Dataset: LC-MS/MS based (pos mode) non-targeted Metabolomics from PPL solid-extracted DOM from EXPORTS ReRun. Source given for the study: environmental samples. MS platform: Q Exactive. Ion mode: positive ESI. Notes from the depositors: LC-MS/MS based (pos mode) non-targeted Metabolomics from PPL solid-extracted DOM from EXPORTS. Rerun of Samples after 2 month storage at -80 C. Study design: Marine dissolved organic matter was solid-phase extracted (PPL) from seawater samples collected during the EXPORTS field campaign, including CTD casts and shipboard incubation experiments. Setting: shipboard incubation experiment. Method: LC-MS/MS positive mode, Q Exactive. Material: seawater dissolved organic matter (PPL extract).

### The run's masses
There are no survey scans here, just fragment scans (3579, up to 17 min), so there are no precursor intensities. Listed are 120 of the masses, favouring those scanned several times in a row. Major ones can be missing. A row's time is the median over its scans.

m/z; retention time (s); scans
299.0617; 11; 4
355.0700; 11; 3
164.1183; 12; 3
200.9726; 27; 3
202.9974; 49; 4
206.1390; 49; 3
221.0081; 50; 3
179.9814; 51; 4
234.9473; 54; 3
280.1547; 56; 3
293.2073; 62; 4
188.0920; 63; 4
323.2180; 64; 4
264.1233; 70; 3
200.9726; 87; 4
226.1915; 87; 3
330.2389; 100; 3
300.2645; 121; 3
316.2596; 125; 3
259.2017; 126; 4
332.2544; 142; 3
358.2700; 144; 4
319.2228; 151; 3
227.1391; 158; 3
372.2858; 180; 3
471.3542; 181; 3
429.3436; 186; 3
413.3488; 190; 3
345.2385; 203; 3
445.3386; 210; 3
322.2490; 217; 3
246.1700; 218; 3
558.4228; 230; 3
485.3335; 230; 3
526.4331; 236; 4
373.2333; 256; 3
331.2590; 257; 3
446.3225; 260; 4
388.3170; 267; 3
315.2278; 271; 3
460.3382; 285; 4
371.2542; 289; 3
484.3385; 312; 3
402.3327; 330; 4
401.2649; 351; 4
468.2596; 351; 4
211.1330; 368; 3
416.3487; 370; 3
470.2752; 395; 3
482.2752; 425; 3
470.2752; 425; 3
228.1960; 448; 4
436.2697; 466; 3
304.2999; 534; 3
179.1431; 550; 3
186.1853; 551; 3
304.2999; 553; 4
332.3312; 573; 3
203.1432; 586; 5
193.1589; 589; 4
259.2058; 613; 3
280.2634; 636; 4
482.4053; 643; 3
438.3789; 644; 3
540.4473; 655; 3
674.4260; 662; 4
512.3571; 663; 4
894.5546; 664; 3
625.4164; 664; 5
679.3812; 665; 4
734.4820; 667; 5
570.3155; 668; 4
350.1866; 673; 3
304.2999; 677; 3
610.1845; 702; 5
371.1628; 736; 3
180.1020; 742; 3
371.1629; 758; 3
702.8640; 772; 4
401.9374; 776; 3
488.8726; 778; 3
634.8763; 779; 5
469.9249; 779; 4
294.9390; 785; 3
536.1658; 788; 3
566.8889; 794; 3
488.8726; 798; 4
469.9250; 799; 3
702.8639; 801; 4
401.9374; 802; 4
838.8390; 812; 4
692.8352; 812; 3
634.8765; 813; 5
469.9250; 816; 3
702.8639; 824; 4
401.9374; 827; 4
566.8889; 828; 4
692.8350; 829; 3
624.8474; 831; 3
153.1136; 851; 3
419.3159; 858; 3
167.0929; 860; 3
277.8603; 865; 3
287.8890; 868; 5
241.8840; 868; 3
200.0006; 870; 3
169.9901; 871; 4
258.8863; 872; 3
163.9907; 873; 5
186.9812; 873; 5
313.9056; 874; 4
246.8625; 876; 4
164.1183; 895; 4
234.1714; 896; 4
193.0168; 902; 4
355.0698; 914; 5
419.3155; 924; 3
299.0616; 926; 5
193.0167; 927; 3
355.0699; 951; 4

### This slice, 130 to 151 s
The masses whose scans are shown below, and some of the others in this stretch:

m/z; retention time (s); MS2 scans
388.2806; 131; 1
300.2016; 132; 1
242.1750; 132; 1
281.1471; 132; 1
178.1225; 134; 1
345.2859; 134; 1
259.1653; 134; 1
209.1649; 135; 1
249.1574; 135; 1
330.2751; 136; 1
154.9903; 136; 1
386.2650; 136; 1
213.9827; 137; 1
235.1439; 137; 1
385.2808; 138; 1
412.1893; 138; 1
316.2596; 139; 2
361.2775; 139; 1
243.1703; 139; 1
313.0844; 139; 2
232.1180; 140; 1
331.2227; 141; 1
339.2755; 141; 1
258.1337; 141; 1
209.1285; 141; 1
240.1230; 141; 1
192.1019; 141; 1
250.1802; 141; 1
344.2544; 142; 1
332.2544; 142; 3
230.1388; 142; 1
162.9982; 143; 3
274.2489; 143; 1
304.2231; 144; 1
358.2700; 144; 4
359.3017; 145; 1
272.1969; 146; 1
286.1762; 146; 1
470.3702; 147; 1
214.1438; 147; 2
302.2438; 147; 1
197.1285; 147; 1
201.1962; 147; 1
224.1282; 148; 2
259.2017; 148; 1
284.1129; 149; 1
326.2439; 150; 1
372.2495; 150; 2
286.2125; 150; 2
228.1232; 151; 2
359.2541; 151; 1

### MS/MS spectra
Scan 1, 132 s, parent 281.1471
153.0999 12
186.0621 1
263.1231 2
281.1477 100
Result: C12H22N2NaO4+; most likely C12H22N2O4 as [M+Na]+. No structure assigned.
Fragment ions:
  153.0999 C6H14N2NaO+
  281.1477 precursor

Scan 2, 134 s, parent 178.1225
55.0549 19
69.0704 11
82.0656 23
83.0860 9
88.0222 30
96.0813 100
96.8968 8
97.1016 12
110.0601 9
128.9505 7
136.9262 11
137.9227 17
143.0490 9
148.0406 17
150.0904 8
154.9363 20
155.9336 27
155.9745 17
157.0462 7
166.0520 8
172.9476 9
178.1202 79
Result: Fragments with one fitting formula: 110.0601 C6H8NO+, 97.1016 C7H13+, 96.0813 C6H10N+, 83.0860 C6H11+, 82.0656 C5H8N+, 69.0704 C5H9+. Formula: undetermined. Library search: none.

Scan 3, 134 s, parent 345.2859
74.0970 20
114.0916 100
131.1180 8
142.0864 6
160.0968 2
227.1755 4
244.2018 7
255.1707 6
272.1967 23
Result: Ranked ion formulas (unconfirmed): C17H37N4O3+ 0.73. The first would be C17H36N4O3 as [M+H]+. Under C17H37N4O3+: assigned ions: 272.1967 C13H26N3O3+, 244.2018 C12H26N3O2+, 142.0864 C7H12NO2+, 131.1180 C6H15N2O+, 114.0916 C6H12NO+, 74.0970 C4H12N+. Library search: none.

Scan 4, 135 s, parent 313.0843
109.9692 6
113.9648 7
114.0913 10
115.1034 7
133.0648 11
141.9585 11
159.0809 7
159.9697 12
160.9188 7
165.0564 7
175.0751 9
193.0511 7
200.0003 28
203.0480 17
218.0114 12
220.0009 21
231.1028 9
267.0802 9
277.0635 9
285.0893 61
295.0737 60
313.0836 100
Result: Precursor loses H2O to 295.0737, CO to 285.0893, 2 H2O to 277.0635, CH2O2 to 267.0802. Fragments with one fitting formula: 133.0648 C9H9O+, 114.0913 C6H12NO+. Formula: undetermined. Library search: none.

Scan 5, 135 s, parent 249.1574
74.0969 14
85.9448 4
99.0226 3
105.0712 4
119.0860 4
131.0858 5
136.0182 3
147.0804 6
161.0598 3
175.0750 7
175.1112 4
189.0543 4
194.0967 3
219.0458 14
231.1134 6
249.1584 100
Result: Fragments with one fitting formula: 74.0969 C4H12N+. Formula: undetermined. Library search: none.

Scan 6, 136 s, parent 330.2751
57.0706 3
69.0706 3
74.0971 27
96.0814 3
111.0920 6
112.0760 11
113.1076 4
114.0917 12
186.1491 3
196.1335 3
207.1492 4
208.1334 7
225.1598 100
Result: Ion formula probably C17H36N3O3+. This ion alone may not settle the call. Some main peaks are unassigned, so the spectrum may be mixed.

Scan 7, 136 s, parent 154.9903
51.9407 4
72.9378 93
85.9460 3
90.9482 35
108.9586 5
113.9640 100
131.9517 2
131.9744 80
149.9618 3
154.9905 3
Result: Reads as inorganic or metal-containing ion.

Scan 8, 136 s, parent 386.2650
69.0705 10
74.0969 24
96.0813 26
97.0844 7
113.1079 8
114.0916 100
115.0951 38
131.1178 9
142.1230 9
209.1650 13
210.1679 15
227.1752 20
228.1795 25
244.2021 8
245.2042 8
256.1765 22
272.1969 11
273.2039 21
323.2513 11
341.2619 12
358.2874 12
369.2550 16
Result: C19H36N3O5+; most likely C19H35N3O5 as [M+H]+. No structure assigned.
Fragment ions:
  69.0705 C5H9+
  74.0969 C4H12N+
  96.0813 C6H10N+
  113.1079 C6H13N2+
  114.0916 C6H12NO+
  131.1178 C6H15N2O+
  142.1230 C8H16NO+
  209.1650 C12H21N2O+
  227.1752 C12H23N2O2+
  244.2021 C12H26N3O2+
  272.1969 C13H26N3O3+

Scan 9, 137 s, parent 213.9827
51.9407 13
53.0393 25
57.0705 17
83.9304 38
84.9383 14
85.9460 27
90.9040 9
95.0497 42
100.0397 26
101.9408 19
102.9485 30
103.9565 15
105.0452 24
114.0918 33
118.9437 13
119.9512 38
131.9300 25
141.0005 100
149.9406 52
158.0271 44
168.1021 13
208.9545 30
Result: Formula: undetermined. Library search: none.

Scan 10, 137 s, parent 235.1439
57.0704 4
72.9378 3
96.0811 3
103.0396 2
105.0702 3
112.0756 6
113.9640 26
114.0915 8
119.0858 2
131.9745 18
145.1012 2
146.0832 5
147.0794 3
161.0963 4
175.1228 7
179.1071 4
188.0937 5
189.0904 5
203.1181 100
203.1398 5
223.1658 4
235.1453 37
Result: Composition C13H19N2O2+; not identified further.
Fragment ions:
  112.0756 C6H10NO+
  114.0915 C6H12NO+
  175.1228 C11H15N2+ (C2H4O2 lost)
  203.1181 C12H15N2O+ (CH4O lost)
  235.1453 precursor

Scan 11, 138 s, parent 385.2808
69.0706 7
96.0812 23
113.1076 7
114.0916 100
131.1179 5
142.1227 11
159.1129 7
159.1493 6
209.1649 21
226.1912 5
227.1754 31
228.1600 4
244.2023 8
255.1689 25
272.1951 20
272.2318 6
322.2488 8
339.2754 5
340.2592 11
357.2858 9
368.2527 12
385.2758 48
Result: C19H37N4O4+; most likely C19H36N4O4 as [M+H]+. No structure assigned. Class: Carboxylic acids and derivatives.
Fragment ions:
  69.0706 C5H9+
  96.0812 C6H10N+
  113.1076 C6H13N2+
  114.0916 C6H12NO+
  131.1179 C6H15N2O+
  142.1227 C8H16NO+
  159.1129 C7H15N2O2+
  159.1493 C8H19N2O+
  209.1649 C12H21N2O+
  226.1912 C12H24N3O+
  227.1754 C12H23N2O2+
  228.1600 C12H22NO3+
  244.2023 C12H26N3O2+
  322.2488 C18H32N3O2+ (CH5NO2 lost)
  339.2754 C18H35N4O2+ (CH2O2 lost)

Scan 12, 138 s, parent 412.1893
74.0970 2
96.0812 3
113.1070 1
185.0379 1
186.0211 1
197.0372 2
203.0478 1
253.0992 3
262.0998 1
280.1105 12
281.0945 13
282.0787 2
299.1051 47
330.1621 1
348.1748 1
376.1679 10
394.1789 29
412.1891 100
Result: Reads as iron adduct ion (FeC18H34N3O4+).

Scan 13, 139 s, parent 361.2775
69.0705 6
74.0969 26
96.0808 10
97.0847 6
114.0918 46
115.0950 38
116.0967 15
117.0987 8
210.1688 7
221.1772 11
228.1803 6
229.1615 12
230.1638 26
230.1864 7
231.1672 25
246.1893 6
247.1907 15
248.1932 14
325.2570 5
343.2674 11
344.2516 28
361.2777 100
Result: Precursor loses NH3 to 344.2516, H2O to 343.2674, 2 H2O to 325.2570. Fragments with one fitting formula: 114.0918 C6H12NO+, 96.0808 C6H10N+, 74.0969 C4H12N+, 69.0705 C5H9+. Formula: undetermined. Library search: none.

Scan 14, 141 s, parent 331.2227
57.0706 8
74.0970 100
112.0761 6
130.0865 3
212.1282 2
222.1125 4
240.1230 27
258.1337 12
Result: Ranked ion formulas (unconfirmed): C16H31N2O5+ 0.73. The first would be C16H30N2O5 as [M+H]+. Under C16H31N2O5+: fragments: 258.1337 C12H20NO5+, 112.0761 C6H10NO+, 74.0970 C4H12N+, 57.0706 C4H9+. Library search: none.

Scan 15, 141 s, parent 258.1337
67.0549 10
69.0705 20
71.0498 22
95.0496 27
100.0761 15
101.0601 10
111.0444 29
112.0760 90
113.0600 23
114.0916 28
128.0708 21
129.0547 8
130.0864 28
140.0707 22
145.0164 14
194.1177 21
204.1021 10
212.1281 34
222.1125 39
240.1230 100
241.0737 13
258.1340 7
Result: Composition C12H20NO5+; not identified further.
Fragment ions:
  67.0549 C5H7+
  69.0705 C5H9+
  71.0498 C4H7O+
  95.0496 C6H7O+
  100.0761 C5H10NO+
  101.0601 C5H9O2+
  111.0444 C6H7O2+
  112.0760 C6H10NO+
  113.0600 C6H9O2+
  114.0916 C6H12NO+
  128.0708 C6H10NO2+
  129.0547 C6H9O3+
  130.0864 C6H12NO2+
  140.0707 C7H10NO2+
  194.1177 C11H16NO2+ (CH2O2 + H2O lost)
  204.1021 C12H14NO2+ (3 H2O lost)
  212.1281 C11H18NO3+ (CH2O2 lost)
  222.1125 C12H16NO3+ (2 H2O lost)
  240.1230 C12H18NO4+ (H2O lost)
  258.1340 precursor

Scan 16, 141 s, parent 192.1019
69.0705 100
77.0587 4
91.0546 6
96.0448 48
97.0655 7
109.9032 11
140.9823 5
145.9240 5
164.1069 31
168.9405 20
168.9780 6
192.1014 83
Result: Composition C11H14NO2+; not identified further.
Fragment ions:
  69.0705 C5H9+
  91.0546 C7H7+
  96.0448 C5H6NO+ (C6H8O lost)
  97.0655 C6H9O+ (C5H5NO lost)
  164.1069 C10H14NO+ (CO lost)
  192.1014 precursor

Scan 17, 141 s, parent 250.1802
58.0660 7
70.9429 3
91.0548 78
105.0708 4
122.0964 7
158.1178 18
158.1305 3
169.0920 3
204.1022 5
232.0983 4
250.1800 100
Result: C15H24NO2+; most likely C15H24NO2 as [M]+. No structure assigned.
Candidates, with the chance of each:
  C[N+](C)(CCCCCC(=O)O)Cc1ccccc1 as [M]+ (in silico) 0.21
  8-(benzylamino)octanoic acid, O=C(O)CCCCCCCNCc1ccccc1 as [M+H]+ 0.03
  something else 0.76
Fragment ions:
  58.0660 C3H8N+
  91.0548 C7H7+
  105.0708 C8H9+
  122.0964 C8H12N+
  158.1178 C8H16NO2+ (C7H8 lost)
  250.1800 precursor

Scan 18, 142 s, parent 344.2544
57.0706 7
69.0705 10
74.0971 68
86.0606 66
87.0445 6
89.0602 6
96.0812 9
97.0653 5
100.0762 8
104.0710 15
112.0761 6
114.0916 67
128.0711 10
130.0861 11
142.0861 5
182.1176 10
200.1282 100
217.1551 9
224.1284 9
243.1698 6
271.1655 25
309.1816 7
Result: C17H34N3O4+; most likely C17H33N3O4 as [M+H]+. No structure assigned.
Candidates for C17H33N3O4 [M+H]+, with the chance of each:
  CCNC(=O)CCCNC(=O)C(CC(C)C)NC(=O)OC(C)(C)C 0.13
  something else 0.87
Fragment ions:
  57.0706 C4H9+
  69.0705 C5H9+
  74.0971 C4H12N+
  86.0606 C4H8NO+
  87.0445 C4H7O2+
  96.0812 C6H10N+
  97.0653 C6H9O+
  100.0762 C5H10NO+
  104.0710 C4H10NO2+
  112.0761 C6H10NO+
  114.0916 C6H12NO+
  128.0711 C6H10NO2+
  130.0861 C6H12NO2+
  142.0861 C7H12NO2+
  182.1176 C10H16NO2+
  200.1282 C10H18NO3+
  217.1551 C10H21N2O3+
  271.1655 C13H23N2O4+ (C4H11N lost)

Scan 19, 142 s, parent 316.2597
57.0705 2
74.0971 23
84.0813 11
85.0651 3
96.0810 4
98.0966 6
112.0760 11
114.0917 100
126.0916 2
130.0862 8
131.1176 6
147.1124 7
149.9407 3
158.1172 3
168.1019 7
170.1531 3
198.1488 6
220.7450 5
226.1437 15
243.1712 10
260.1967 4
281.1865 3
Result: Fragments with one fitting formula: 130.0862 C6H12NO2+, 114.0917 C6H12NO+, 112.0760 C6H10NO+, 98.0966 C6H12N+, 84.0813 C5H10N+, 74.0971 C4H12N+. Ranked ion formulas (unconfirmed): C16H34N3O3+ 0.38. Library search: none.

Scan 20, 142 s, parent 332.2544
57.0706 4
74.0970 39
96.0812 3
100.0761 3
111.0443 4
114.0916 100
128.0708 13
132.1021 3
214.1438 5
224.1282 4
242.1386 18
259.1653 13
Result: Ion formula probably C16H34N3O4+.
Fragment ions:
  74.0970 C4H12N+
  114.0916 C6H12NO+
  128.0708 C6H10NO2+
  214.1438 C11H20NO3+
  259.1653 C12H23N2O4+ (C4H11N lost)

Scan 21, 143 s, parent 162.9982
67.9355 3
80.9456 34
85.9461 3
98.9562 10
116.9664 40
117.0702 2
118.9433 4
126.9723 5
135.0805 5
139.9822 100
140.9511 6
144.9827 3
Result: Reads as inorganic or metal-containing ion.

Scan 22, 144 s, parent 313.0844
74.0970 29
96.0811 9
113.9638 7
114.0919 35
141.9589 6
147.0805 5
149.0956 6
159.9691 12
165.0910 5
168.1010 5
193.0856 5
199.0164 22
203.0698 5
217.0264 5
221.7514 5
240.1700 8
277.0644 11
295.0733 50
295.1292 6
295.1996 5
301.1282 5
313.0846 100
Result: Precursor loses 2 H2O to 277.0644. Fragments with one fitting formula: 147.0805 C10H11O+, 114.0919 C6H12NO+, 96.0811 C6H10N+, 74.0970 C4H12N+. Formula: undetermined. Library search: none.

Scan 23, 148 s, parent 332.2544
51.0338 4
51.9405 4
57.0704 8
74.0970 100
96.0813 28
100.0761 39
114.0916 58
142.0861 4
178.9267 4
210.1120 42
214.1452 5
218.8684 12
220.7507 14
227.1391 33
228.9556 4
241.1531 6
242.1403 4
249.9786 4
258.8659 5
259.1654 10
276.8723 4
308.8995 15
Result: Fragments with one fitting formula: 114.0916 C6H12NO+, 100.0761 C5H10NO+, 96.0813 C6H10N+, 74.0970 C4H12N+, 57.0704 C4H9+. Formula: undetermined. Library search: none.

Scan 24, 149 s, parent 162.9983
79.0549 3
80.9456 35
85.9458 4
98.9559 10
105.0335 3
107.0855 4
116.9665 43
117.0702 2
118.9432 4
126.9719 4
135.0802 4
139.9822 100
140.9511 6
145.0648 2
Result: Reads as inorganic or metal-containing ion.

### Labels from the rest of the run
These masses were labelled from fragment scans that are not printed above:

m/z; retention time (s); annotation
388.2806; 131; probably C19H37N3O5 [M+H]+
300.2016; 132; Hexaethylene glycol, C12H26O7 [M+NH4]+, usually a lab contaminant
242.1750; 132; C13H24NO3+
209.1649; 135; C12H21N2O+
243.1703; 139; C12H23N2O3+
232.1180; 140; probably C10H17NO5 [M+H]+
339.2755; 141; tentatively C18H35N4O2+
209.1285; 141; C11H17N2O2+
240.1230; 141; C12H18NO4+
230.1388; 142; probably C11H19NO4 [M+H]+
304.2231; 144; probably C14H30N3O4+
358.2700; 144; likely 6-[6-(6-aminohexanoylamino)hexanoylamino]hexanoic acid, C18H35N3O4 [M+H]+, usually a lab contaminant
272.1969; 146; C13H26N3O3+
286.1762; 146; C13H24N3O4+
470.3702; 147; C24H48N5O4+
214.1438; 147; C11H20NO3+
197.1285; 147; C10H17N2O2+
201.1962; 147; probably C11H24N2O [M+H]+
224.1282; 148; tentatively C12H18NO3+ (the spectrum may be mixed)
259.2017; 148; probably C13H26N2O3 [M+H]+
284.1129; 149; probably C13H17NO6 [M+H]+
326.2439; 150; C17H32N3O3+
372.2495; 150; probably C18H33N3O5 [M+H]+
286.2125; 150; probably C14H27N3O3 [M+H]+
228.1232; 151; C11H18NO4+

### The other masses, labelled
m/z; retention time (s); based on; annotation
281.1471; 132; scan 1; probably C12H22N2O4 [M+Na]+
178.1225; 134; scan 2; not assigned
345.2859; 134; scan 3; not assigned
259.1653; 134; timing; probably [M+H]+ of the molecule that gives 281.1471 (C12H22N2O4)
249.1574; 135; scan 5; not assigned
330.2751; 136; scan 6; tentatively C17H36N3O3+ (the spectrum may be mixed)
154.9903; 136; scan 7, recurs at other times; probably an inorganic or metal-containing ion (perhaps background, or a peak's tail)
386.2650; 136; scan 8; probably C19H35N3O5 [M+H]+
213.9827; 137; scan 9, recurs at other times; not assigned (perhaps background, or a peak's tail)
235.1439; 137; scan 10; C13H19N2O2+
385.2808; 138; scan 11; probably C19H36N4O4 [M+H]+
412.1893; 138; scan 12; probably an iron adduct ion
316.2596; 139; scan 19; not assigned
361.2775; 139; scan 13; not assigned
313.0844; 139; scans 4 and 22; not assigned
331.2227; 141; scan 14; not assigned
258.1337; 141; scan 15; C12H20NO5+
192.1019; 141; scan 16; C11H14NO2+
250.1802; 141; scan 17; probably C15H24NO2 [M]+
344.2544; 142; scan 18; probably C17H33N3O4 [M+H]+
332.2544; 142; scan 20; tentatively C16H34N3O4+
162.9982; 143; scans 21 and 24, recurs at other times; probably an inorganic or metal-containing ion (perhaps background, or a peak's tail)
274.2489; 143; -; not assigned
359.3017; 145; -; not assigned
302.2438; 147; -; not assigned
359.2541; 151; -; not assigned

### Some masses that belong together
- At 132 s, 2 masses probably come from one molecule, C12H22N2O4: 281.1471 [M+Na]+ and 259.1653 [M+H]+.